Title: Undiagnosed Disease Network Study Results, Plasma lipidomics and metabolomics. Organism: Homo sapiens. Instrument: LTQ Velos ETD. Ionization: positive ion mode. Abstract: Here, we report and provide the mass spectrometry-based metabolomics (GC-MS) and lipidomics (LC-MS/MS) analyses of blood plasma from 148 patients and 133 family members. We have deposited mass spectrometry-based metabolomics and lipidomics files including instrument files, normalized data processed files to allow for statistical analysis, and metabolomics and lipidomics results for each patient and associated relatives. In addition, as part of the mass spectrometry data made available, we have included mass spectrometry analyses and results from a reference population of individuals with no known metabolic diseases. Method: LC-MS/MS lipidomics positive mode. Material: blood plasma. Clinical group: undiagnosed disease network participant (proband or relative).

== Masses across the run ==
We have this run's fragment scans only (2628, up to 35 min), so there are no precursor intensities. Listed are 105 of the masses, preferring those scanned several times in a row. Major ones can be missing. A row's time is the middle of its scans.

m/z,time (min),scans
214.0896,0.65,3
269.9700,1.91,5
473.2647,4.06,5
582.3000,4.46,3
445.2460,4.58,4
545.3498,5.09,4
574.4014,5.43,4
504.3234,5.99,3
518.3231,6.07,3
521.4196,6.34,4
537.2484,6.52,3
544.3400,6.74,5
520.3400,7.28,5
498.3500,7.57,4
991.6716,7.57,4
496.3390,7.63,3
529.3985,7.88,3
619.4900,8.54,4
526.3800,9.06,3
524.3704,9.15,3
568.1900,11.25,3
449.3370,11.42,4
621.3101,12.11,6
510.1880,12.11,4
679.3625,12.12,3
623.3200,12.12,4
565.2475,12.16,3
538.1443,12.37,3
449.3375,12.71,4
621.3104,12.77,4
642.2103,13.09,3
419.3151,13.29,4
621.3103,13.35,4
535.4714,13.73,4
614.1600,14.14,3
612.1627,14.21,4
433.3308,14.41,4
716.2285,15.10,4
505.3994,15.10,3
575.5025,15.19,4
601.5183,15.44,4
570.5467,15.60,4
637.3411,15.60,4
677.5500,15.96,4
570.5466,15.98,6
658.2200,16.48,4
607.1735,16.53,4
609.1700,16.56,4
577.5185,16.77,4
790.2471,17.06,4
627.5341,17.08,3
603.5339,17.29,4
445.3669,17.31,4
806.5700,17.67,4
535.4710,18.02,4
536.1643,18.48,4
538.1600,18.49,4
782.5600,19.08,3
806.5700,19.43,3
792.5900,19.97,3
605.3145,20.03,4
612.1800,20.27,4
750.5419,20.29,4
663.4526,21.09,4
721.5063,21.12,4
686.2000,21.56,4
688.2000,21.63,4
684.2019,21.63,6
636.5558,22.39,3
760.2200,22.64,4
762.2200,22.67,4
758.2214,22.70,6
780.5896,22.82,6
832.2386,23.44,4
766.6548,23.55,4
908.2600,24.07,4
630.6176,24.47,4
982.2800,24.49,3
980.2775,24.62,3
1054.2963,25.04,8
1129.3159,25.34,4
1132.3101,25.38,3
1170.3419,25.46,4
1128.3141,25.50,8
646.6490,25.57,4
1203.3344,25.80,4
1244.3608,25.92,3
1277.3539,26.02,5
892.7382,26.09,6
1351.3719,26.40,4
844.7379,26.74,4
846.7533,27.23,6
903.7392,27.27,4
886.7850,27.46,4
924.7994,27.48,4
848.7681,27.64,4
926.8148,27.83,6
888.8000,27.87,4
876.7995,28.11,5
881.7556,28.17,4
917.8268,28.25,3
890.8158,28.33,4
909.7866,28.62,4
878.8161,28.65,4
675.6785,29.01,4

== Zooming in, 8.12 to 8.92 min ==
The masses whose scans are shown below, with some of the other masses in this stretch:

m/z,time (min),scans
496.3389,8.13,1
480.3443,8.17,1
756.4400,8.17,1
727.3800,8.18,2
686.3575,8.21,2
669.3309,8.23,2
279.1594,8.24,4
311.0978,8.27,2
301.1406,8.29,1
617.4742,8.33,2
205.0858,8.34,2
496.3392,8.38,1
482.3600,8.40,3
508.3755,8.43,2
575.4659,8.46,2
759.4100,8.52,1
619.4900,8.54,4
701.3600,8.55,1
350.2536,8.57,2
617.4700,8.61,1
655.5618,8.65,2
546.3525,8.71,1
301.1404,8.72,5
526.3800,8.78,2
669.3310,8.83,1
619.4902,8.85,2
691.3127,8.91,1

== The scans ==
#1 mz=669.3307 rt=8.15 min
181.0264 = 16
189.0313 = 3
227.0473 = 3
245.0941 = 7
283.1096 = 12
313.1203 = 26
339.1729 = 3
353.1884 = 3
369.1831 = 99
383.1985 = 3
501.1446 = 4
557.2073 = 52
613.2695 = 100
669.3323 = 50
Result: Candidate ion formulas, none certain: C34H55O9P2+ 0.21. Mass differences fit C4H8 to 613.2695.

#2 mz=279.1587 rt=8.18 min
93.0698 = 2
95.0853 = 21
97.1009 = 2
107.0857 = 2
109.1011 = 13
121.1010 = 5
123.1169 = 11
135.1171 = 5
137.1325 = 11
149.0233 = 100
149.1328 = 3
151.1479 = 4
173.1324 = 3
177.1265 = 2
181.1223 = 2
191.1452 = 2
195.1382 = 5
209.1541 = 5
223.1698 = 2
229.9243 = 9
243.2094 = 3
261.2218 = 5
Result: Likely formula C16H22O4 ([M+H]+, ion C16H23O4+).
Peak formulas, by exact mass: m/z 95.0853 C7H11+ (C9H12O4 lost); m/z 109.1011 C8H13+ (C8H10O4 lost); m/z 121.1010 C9H13+ (C7H10O4 lost); m/z 123.1169 C9H15+ (C7H8O4 lost); m/z 135.1171 C10H15+ (C6H8O4 lost); m/z 137.1325 C10H17+ (C6H6O4 lost); m/z 149.0233 C8H5O3+ (C8H18O lost); m/z 195.1382 C12H19O2+ (C4H4O2 lost); m/z 209.1541 C13H21O2+ (C3H2O2 lost)

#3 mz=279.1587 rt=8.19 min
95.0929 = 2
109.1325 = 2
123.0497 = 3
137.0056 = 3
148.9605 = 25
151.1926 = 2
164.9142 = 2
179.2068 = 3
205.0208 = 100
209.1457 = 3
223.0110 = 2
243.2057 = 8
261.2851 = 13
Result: Composition C16H23O4+; not identified further. A better scan would help confirm this. Some main peaks are unassigned, so the spectrum may be mixed.

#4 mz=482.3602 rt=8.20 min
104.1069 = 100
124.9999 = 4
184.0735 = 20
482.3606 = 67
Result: Likely the lipid LPC O-16:0 (C24H52NO6P, [M+H]+).
Peak formulas, by exact mass: m/z 104.1069 C5H14NO+; m/z 124.9999 C2H6O4P+; m/z 184.0735 C5H15NO4P+; m/z 482.3606 C24H53NO6P+ precursor

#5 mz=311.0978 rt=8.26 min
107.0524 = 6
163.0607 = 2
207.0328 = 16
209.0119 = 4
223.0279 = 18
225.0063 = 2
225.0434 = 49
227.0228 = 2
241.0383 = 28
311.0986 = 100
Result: Likely siloxane background ion.

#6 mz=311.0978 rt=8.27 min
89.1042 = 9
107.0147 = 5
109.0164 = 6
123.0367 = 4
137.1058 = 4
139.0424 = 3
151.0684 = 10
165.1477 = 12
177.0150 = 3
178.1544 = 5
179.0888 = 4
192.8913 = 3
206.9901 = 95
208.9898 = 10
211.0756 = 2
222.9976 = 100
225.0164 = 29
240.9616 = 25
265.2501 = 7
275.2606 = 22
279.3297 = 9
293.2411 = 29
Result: Likely siloxane background ion. A better scan would help confirm this.

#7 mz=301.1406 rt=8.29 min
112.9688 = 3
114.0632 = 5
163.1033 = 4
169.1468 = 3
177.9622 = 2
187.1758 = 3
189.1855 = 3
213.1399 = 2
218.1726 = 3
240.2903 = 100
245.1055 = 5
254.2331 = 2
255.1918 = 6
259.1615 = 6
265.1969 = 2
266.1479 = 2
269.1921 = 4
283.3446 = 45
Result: Composition C16H22NaO4+; not identified further. Another ion of the same compound would help confirm this. Some main peaks are unassigned, so the spectrum may be mixed.

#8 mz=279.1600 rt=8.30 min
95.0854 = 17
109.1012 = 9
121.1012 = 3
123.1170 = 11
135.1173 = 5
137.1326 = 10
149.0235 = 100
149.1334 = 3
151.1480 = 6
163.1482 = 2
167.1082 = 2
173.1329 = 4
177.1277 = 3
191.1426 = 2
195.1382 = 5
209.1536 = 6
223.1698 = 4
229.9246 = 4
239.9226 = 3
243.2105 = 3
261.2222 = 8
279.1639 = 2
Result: Likely formula C16H22O4 ([M+H]+, ion C16H23O4+).
Peak formulas, by exact mass: m/z 95.0854 C7H11+ (C9H12O4 lost); m/z 109.1012 C8H13+ (C8H10O4 lost); m/z 123.1170 C9H15+ (C7H8O4 lost); m/z 135.1173 C10H15+ (C6H8O4 lost); m/z 137.1326 C10H17+ (C6H6O4 lost); m/z 149.0235 C8H5O3+ (C8H18O lost); m/z 151.1480 C11H19+ (C5H4O4 lost); m/z 195.1382 C12H19O2+ (C4H4O2 lost); m/z 209.1536 C13H21O2+ (C3H2O2 lost)

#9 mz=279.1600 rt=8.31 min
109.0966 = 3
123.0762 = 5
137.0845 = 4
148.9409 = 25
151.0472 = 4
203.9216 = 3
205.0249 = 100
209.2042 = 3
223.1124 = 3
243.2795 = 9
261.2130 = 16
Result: Composition C16H23O4+; not identified further. A better scan would help confirm this. Some main peaks are unassigned, so the spectrum may be mixed.

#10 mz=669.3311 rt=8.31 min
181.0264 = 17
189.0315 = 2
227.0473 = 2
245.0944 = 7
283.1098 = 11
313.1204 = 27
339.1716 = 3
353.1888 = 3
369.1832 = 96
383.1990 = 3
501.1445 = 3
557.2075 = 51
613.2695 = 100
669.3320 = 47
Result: Candidate ion formulas, none certain: C34H55O9P2+ 0.17. Mass differences fit C4H8 to 613.2695.

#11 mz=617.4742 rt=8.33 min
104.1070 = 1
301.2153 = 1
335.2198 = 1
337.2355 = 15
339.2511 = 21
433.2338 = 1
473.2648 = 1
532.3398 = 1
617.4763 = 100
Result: Best ion formula, uncertain: C36H66NaO6+.
Peak formulas, by exact mass: m/z 335.2198 C18H32NaO4+; m/z 337.2355 C18H34NaO4+; m/z 339.2511 C18H36NaO4+; m/z 617.4763 C36H66NaO6+ precursor

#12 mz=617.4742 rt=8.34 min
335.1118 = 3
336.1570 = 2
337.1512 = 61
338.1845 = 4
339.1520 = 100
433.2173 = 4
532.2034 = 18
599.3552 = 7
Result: Best ion formula, uncertain: C36H66NaO6+. A better scan would help confirm this. Some main peaks are unassigned, so the spectrum may be mixed.

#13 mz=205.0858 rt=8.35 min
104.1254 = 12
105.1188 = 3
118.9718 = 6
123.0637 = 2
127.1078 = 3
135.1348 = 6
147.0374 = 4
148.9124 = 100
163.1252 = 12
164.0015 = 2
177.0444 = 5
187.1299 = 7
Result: Best ion formula, uncertain: C12H13O3+. A better scan would help confirm this. Some main peaks are unassigned, so the spectrum may be mixed.

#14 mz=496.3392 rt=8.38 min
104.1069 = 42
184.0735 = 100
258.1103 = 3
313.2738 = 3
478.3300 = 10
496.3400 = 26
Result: LPC 16:0, C24H50NO7P, [M+H]+; lysophosphatidylcholine by its class-specific fragments.
Peak formulas, by exact mass: m/z 104.1069 C5H14NO+; m/z 184.0735 C5H15NO4P+; m/z 478.3300 C24H49NO6P+ (H2O lost); m/z 496.3400 C24H51NO7P+ precursor

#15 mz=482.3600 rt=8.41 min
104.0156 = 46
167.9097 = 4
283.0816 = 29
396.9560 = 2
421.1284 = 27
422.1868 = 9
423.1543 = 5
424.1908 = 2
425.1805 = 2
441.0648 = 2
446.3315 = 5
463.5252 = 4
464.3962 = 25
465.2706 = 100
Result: Composition C24H53NO6P+; not identified further. A better scan would help confirm this. Some main peaks are unassigned, so the spectrum may be mixed.

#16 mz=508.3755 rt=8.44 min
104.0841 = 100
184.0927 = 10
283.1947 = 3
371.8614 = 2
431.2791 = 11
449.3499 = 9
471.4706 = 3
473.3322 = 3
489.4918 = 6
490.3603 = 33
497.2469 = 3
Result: Best ion formula, uncertain: C26H55NO6P+.

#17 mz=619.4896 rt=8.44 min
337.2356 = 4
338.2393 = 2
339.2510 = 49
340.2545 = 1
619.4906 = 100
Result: Best ion formula, uncertain: C36H68NaO6+.
Peak formulas, by exact mass: m/z 337.2356 C18H34NaO4+; m/z 339.2510 C18H36NaO4+; m/z 619.4906 C36H68NaO6+ precursor

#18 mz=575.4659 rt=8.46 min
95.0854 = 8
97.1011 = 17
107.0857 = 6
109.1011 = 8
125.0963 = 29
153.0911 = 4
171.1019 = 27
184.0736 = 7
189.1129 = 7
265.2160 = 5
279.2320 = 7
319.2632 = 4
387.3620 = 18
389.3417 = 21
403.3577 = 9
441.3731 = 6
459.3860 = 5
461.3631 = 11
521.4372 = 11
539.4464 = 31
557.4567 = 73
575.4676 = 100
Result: Composition C36H63O5+; not identified further.
Peak formulas, by exact mass: m/z 95.0854 C7H11+; m/z 97.1011 C7H13+; m/z 107.0857 C8H11+; m/z 109.1011 C8H13+; m/z 125.0963 C8H13O+; m/z 153.0911 C9H13O2+; m/z 171.1019 C9H15O3+; m/z 189.1129 C9H17O4+; m/z 265.2160 C17H29O2+; m/z 279.2320 C18H31O2+; m/z 319.2632 C21H35O2+; m/z 387.3620 C27H47O+ (C9H16O4 lost); m/z 389.3417 C26H45O2+ (C10H18O3 lost); m/z 403.3577 C27H47O2+ (C9H16O3 lost); m/z 441.3731 C30H49O2+ (C6H14O3 lost); m/z 461.3631 C29H49O4+ (C7H14O lost); m/z 521.4372 C36H57O2+ (3 H2O lost); m/z 539.4464 C36H59O3+ (2 H2O lost); m/z 557.4567 C36H61O4+ (H2O lost); m/z 575.4676 C36H63O5+ precursor

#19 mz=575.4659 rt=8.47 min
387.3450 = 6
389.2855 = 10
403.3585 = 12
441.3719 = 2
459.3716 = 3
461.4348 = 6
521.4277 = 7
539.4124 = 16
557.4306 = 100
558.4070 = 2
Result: Composition C36H63O5+; not identified further. A better scan would help confirm this. Some main peaks are unassigned, so the spectrum may be mixed.

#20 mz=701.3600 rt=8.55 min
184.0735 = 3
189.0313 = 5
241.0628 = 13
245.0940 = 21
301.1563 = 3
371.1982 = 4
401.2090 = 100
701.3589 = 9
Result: Best ion formula, uncertain: C35H59O10P2+.
Peak formulas, by exact mass: m/z 189.0313 C7H10O4P+; m/z 241.0628 C11H14O4P+; m/z 245.0940 C11H18O4P+; m/z 401.2090 C20H34O6P+; m/z 701.3589 C35H59O10P2+ precursor

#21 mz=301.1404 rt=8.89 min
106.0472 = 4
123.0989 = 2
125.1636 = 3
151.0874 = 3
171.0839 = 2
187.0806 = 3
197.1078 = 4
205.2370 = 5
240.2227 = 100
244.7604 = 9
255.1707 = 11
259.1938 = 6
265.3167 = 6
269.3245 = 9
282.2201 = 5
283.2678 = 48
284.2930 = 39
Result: Composition C16H22NaO4+; not identified further. A better scan would help confirm this. Some main peaks are unassigned, so the spectrum may be mixed.

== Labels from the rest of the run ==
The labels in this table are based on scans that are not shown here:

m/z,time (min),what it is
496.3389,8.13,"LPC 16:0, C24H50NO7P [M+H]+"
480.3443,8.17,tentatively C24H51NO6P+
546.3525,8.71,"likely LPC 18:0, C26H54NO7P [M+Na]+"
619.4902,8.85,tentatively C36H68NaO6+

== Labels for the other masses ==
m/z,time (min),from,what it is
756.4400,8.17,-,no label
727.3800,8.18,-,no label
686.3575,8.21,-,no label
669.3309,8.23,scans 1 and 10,no label
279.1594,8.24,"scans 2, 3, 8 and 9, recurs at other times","probably C16H22O4 [M+H]+ (perhaps background, or a peak's tail)"
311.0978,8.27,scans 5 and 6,probably a siloxane background ion
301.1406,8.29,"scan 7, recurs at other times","probably C16H22NaO4+ (the spectrum may be mixed) (perhaps background, or a peak's tail)"
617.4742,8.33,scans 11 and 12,tentatively C36H66NaO6+
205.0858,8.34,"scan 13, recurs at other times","tentatively C12H13O3+ (the spectrum may be mixed) (perhaps background, or a peak's tail)"
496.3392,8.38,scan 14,"LPC 16:0, C24H50NO7P [M+H]+"
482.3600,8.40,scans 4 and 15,"likely LPC O-16:0, C24H52NO6P [M+H]+"
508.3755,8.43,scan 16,tentatively C26H55NO6P+
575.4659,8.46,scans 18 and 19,C36H63O5+
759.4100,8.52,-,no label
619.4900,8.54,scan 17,tentatively C36H68NaO6+
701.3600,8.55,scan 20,tentatively C35H59O10P2+
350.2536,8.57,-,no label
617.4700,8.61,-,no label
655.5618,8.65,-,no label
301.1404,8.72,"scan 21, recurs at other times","probably C16H22NaO4+ (the spectrum may be mixed) (perhaps background, or a peak's tail)"
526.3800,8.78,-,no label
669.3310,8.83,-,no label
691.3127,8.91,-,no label